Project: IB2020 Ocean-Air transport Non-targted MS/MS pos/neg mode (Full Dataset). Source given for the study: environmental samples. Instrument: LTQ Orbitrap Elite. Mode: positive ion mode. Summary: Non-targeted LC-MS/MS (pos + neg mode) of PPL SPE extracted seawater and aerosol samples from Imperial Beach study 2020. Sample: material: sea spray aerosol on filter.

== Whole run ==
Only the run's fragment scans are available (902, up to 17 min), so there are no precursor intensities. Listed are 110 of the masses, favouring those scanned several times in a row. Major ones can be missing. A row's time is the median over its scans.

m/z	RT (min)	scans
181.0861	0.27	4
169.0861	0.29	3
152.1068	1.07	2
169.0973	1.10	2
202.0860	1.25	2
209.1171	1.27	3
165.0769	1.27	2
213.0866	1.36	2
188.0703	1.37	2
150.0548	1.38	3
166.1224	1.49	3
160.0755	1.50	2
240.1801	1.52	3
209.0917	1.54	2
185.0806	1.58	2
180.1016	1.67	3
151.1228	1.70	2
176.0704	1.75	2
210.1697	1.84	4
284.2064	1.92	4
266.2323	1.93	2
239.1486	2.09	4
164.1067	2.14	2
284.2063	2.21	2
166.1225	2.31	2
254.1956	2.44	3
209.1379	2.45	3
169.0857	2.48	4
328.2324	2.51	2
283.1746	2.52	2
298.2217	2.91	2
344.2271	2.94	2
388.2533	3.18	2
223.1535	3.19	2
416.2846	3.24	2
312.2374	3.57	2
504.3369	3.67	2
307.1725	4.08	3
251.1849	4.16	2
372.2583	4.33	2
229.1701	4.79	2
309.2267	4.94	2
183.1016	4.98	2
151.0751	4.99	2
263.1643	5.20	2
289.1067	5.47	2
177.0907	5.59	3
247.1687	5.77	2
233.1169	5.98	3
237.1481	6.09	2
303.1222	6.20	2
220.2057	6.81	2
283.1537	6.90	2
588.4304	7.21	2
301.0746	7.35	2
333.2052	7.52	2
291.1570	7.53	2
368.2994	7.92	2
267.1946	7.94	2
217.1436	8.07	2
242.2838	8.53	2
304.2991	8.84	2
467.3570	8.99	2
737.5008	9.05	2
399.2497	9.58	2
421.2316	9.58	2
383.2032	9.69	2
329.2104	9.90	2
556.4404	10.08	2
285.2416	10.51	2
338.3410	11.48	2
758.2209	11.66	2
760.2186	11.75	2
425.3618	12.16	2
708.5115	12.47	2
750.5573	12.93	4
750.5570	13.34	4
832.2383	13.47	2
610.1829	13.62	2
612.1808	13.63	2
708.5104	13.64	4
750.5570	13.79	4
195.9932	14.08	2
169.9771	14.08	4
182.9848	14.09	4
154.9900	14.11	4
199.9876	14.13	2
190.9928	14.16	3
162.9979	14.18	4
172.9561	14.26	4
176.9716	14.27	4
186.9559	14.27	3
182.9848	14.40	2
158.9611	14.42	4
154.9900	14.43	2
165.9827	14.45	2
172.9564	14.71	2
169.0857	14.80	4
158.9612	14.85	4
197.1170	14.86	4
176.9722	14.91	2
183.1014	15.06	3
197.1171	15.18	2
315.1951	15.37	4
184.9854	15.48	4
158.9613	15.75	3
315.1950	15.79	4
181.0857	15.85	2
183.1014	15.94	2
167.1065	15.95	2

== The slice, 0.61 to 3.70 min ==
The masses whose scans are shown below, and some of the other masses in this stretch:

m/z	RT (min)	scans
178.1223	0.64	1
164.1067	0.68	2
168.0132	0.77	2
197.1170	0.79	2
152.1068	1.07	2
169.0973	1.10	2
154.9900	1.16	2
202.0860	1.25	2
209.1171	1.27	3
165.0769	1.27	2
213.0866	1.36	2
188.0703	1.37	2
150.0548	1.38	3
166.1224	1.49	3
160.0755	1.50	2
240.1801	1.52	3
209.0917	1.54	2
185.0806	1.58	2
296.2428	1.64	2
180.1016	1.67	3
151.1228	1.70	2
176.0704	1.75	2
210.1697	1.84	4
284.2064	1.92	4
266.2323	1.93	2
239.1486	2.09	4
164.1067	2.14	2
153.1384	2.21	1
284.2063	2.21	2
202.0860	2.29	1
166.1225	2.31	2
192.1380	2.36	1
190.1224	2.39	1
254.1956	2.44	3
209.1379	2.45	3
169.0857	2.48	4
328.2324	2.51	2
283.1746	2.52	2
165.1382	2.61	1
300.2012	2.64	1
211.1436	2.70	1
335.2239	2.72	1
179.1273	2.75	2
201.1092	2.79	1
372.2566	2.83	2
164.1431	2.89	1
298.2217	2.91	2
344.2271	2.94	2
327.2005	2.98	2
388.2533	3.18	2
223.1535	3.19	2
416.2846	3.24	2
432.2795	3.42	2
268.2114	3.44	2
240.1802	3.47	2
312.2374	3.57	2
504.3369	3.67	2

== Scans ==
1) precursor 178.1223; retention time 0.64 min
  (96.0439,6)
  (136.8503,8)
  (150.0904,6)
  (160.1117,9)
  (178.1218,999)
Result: Ion C11H16NO+, likely [M+H]+ of C11H15NO; structure open.
Annotated peaks: 96.0439 C5H6NO+ (C6H10 lost); 150.0904 C9H12NO+ (C2H4 lost); 160.1117 C11H14N+ (H2O lost); 178.1218 C11H16NO+ precursor
Candidates for C11H15NO [M+H]+, with the chance of each: 0.07 7-Ethyl-2,3,6,7-tetrahydrocyclopent[b]azepin-8(1H)-one, CCC1CC2=C(NCCC=C2)C1=O; 0.05 4-cyclohexyl-1H-pyridin-2-one, O=c1cc(C2CCCCC2)cc[nH]1; 0.03 3-[(E)-2-cyclobutylethenyl]iminopent-4-en-2-one, C=CC(=NC=CC1CCC1)C(C)=O; 0.85 other

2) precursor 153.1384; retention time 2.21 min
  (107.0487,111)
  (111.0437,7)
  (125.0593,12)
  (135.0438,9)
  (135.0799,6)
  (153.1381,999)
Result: No annotation.

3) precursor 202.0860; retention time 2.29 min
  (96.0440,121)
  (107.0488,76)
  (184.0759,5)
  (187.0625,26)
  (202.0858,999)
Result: Tentative composition C12H12NO2+.
Annotated peaks: 96.0440 C5H6NO+; 107.0488 C7H7O+ (C5H5NO lost); 184.0759 C12H10NO+ (H2O lost); 187.0625 C11H9NO2+•; 202.0858 C12H12NO2+ precursor
Candidates for C12H11NO2 [M+H]+, with the chance of each: 0.06 1-[(4-hydroxyphenyl)methyl]pyrrole-2-carbaldehyde, O=Cc1cccn1Cc1ccc(O)cc1; 0.06 4-(pyridin-3-yloxymethyl)phenol, Oc1ccc(COc2cccnc2)cc1; 0.03 1-[(4-hydroxyphenyl)methyl]pyridin-4-one, O=c1ccn(Cc2ccc(O)cc2)cc1; 0.85 other

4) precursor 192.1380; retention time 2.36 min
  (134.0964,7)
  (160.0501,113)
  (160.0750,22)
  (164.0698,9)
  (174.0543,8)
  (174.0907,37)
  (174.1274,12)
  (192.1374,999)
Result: Tentative composition C12H18NO+. This ion alone may not settle the call.

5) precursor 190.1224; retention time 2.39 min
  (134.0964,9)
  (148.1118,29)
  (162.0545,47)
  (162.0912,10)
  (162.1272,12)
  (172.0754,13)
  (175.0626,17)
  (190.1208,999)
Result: Ion formula C12H16NO+; adduct and structure open.

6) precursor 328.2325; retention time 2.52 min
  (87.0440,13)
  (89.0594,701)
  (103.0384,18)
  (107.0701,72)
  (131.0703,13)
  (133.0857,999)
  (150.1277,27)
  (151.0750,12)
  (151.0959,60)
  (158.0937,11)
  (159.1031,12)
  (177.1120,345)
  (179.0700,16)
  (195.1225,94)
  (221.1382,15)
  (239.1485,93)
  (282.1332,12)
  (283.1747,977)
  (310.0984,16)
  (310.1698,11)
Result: [M+NH4]+ of C14H30O7; best candidate, uncertain: CCOCCOCCOCCOCCOCCOCCO. Class: Organooxygen compounds.
Annotated peaks: 89.0594 C4H9O2+; 107.0701 C4H11O3+; 133.0857 C6H13O3+; 151.0959 C6H15O4+; 177.1120 C8H17O4+; 195.1225 C8H19O5+; 239.1485 C10H23O6+ (C4H11NO lost); 283.1747 C12H27O7+ (C2H7N lost)
Candidates for C14H30O7 [M+NH4]+, with the chance of each: 0.63 CCOCCOCCOCCOCCOCCOCCO; 0.37 other

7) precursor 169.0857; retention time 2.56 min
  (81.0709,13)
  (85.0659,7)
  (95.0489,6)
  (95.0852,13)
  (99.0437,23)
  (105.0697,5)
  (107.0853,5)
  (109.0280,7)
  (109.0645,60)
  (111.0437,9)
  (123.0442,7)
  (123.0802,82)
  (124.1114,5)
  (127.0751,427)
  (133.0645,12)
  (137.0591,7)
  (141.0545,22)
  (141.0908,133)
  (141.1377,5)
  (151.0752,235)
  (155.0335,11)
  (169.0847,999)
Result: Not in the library, but it fragments like a known compound (O=C1CCc2ccc(O)cc2O1) offset by +4.0313 = +H4. Likely C9H12O3, observed as [M+H]+. The link is tentative.
Annotated peaks: 95.0489 C6H7O+ (C3H6O2 lost); 105.0697 C8H9+ (CH2O2 + H2O lost); 107.0853 C8H11+ (CH2O3 lost); 123.0442 C7H7O2+ (C2H6O lost); 123.0802 C8H11O+ (CH2O2 lost); 127.0751 C7H11O2+ (C2H2O lost); 137.0591 C8H9O2+ (CH4O lost); 141.0908 C8H13O2+ (CO lost); 151.0752 C9H11O2+ (H2O lost); 169.0847 C9H13O3+ precursor

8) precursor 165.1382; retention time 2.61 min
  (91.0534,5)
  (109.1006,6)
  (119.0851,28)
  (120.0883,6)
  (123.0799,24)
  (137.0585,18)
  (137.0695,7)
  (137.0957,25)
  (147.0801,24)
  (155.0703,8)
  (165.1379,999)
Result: Fragments with one fitting formula: 119.0851 C9H11+, 109.1006 C8H13+.

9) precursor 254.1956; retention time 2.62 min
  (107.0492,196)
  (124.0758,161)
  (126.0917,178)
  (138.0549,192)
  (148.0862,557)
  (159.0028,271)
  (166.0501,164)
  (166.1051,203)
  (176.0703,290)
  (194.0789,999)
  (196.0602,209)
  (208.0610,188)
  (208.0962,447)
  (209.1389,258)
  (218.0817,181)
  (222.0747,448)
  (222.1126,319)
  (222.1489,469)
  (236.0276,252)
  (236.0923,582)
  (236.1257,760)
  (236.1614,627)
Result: Tentative composition C11H28NO5+. This scan alone may not settle the call.

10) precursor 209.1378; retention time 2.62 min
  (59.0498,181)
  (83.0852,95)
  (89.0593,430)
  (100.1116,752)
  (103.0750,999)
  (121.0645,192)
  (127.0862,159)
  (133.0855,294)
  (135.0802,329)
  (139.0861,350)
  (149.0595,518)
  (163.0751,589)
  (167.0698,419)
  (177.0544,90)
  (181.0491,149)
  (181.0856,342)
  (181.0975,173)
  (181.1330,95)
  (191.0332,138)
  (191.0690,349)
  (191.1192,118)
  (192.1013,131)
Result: [M+H]+ of C9H20O5; best candidate, uncertain: COCCOCCOCCOCCO.

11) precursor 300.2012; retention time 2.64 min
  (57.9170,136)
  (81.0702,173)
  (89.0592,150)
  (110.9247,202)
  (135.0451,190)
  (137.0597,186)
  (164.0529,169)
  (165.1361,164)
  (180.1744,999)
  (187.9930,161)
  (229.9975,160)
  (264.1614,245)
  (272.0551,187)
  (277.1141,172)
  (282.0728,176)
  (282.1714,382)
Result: Tentative composition C12H30NO7+. This scan alone may not settle the call.

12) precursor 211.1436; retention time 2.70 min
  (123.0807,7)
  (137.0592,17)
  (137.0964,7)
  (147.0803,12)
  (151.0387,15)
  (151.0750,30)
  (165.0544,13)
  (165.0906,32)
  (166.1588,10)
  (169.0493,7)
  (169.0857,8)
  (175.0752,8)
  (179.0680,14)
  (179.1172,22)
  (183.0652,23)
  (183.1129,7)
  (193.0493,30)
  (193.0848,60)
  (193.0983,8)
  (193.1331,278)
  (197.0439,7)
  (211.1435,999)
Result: Ion formula C11H19N2O2+; adduct and structure open.
Annotated peaks: 137.0592 C8H9O2+ (C3H10N2 lost); 147.0803 C10H11O+; 151.0750 C9H11O2+ (C2H8N2 lost); 165.0906 C10H13O2+ (CH6N2 lost); 179.1172 C10H15N2O+ (CH4O lost); 193.1331 C11H17N2O+ (H2O lost); 211.1435 C11H19N2O2+ precursor

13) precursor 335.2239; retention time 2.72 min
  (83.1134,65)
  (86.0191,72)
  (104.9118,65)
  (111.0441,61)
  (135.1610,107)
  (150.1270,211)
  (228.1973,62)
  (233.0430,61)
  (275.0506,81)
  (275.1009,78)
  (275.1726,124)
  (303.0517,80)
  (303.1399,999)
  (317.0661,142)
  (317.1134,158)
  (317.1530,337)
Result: Fragments with one fitting formula: 150.1270 C10H16N+, 111.0441 C6H7O2+.

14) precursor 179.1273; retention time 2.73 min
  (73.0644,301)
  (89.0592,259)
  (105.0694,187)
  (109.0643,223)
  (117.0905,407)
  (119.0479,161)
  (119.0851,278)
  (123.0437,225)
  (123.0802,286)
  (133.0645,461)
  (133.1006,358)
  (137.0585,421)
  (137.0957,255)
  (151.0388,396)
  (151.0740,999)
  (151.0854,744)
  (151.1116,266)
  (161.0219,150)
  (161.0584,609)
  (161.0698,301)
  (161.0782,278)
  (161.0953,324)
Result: Ion formula C8H19O4+; adduct and structure open.

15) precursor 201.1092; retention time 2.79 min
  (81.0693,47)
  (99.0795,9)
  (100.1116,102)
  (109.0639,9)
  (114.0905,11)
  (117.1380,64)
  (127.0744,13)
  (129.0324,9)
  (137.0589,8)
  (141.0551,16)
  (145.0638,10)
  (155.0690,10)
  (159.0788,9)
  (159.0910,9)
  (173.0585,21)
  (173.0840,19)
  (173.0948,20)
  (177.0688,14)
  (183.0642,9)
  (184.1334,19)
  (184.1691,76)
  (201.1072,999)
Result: Not annotated.

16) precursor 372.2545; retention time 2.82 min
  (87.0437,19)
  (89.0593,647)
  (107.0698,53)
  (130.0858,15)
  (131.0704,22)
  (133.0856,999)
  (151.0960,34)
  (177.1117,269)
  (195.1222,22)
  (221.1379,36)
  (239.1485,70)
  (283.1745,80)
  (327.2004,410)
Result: Fragments with one fitting formula: 133.0856 C6H13O3+, 107.0698 C4H11O3+, 89.0593 C4H9O2+. Commonly read as 133.0856 (polyethylene glycol unit), 89.0593 (polyethylene glycol unit), though other structures fit.

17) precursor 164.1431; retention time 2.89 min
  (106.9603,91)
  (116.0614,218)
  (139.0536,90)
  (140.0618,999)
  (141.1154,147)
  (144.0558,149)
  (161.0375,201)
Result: Ion formula C11H18N+; adduct and structure open. This scan alone may not settle the call.

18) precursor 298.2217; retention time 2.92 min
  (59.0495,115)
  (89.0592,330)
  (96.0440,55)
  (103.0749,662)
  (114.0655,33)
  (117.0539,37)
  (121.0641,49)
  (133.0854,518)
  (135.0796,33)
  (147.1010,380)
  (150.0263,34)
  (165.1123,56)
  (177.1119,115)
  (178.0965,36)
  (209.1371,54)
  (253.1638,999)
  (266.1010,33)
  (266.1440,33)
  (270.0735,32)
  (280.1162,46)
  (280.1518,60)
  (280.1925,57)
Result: Ion C13H32NO6+, likely [M+NH4]+ of C13H28O6; structure open.
Annotated peaks: 59.0495 C3H7O+; 89.0592 C4H9O2+; 103.0749 C5H11O2+; 121.0641 C8H9O+; 133.0854 C6H13O3+; 147.1010 C7H15O3+; 165.1123 C7H17O4+; 209.1371 C9H21O5+ (C4H11NO lost); 253.1638 C11H25O6+ (C2H7N lost)

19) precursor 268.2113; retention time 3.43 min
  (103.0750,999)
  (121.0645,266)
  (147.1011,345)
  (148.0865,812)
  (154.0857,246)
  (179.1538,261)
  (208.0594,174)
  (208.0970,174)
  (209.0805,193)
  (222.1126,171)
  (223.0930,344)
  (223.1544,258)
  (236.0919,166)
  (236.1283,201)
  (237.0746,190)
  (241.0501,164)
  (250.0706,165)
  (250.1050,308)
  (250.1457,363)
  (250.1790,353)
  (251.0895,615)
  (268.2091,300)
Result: Tentative composition C12H30NO5+.

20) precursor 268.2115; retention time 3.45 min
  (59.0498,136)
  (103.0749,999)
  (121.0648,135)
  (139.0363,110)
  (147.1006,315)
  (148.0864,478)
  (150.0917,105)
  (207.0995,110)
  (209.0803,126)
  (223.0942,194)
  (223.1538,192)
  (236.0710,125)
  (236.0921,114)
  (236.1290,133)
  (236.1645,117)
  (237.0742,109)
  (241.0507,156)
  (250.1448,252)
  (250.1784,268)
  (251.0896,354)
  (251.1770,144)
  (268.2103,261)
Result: Tentative composition C12H30NO5+.

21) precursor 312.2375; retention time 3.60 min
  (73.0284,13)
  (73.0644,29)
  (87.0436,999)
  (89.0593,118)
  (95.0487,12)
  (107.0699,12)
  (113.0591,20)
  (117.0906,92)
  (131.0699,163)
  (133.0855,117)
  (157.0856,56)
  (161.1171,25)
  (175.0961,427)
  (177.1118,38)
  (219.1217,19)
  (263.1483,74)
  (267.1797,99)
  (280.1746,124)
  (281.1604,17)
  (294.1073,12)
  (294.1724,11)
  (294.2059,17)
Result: Ion C14H34NO6+, likely [M+NH4]+ of C14H30O6; structure open.
Annotated peaks: 87.0436 C4H7O2+; 89.0593 C4H9O2+; 117.0906 C6H13O2+; 131.0699 C6H11O3+; 133.0855 C6H13O3+; 157.0856 C8H13O3+; 267.1797 C12H27O6+ (C2H7N lost)

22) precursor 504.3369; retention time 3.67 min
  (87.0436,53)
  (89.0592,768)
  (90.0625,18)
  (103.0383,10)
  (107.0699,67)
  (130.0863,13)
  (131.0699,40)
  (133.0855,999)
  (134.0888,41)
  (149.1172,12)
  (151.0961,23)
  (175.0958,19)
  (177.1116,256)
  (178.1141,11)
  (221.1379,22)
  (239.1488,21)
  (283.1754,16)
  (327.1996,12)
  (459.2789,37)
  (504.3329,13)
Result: [M+NH4]+ of C22H46O11; best candidate, uncertain: CCOCCOCCOCCOCCOCCOCCOCCOCCOCCOCCO. Class: Organooxygen compounds.
Annotated peaks: 87.0436 C4H7O2+; 89.0592 C4H9O2+; 107.0699 C4H11O3+; 133.0855 C6H13O3+; 177.1116 C8H17O4+; 504.3329 C22H50NO11+ precursor
Candidates for C22H46O11 [M+NH4]+, with the chance of each: 0.64 CCOCCOCCOCCOCCOCCOCCOCCOCCOCCOCCO; 0.03 OCCOCCOCCOCCOCCCCOCCOCCOCCOCCOCCO; 0.33 other

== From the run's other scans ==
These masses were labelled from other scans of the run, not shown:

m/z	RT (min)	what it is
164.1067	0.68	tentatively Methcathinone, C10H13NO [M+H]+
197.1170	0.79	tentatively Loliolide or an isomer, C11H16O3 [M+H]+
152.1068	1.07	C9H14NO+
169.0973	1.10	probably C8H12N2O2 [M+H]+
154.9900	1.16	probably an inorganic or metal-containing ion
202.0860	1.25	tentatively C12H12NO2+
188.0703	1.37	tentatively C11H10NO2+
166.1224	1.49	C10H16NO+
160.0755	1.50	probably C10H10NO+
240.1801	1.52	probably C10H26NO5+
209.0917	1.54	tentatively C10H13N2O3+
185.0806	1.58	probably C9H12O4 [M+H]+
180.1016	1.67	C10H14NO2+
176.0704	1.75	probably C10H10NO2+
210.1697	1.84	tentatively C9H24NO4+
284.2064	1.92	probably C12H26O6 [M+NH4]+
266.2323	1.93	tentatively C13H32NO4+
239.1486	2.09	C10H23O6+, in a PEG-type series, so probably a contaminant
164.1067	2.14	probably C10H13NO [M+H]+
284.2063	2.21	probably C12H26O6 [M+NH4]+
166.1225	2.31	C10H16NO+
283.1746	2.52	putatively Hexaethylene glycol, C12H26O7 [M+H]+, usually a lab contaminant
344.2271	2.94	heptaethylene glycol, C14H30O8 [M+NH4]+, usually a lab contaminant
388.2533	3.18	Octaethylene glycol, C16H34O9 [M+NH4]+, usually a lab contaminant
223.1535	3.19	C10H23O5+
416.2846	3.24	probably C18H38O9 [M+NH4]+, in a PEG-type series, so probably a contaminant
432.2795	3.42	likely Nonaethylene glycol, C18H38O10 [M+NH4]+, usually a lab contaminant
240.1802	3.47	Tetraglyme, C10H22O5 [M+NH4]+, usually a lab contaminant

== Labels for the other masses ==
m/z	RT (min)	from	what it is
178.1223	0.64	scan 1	probably C11H15NO [M+H]+
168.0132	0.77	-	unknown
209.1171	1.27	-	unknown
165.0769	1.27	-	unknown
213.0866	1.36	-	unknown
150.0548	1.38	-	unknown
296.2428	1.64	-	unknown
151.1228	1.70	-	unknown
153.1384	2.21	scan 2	unknown
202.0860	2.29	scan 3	tentatively C12H12NO2+
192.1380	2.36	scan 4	tentatively C12H18NO+
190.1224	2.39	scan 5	probably C12H16NO+
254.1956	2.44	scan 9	tentatively C11H28NO5+
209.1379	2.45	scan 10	tentatively COCCOCCOCCOCCO, C9H20O5 [M+H]+, usually a lab contaminant
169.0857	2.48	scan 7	probably C9H12O3 [M+H]+
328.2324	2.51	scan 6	tentatively CCOCCOCCOCCOCCOCCOCCO, C14H30O7 [M+NH4]+, usually a lab contaminant
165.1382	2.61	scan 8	unknown
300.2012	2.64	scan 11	tentatively C12H30NO7+
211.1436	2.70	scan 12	C11H19N2O2+
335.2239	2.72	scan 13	unknown
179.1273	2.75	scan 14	probably C8H19O4+
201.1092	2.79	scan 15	unknown
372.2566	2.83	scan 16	unknown
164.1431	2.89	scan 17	probably C11H18N+
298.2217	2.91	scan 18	probably C13H28O6 [M+NH4]+
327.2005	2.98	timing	probably [M+H]+ of the molecule that gives 344.2271 (heptaethylene glycol), usually a lab contaminant
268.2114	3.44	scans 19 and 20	tentatively C12H30NO5+
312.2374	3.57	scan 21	probably C14H30O6 [M+NH4]+
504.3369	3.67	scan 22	tentatively CCOCCOCCOCCOCCOCCOCCOCCOCCOCCOCCO, C22H46O11 [M+NH4]+, usually a lab contaminant

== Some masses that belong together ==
- At 2.94 min, 2 masses probably come from one molecule, heptaethylene glycol (C14H30O8), usually a lab contaminant: 344.2271 [M+NH4]+ and 327.2005 [M+H]+.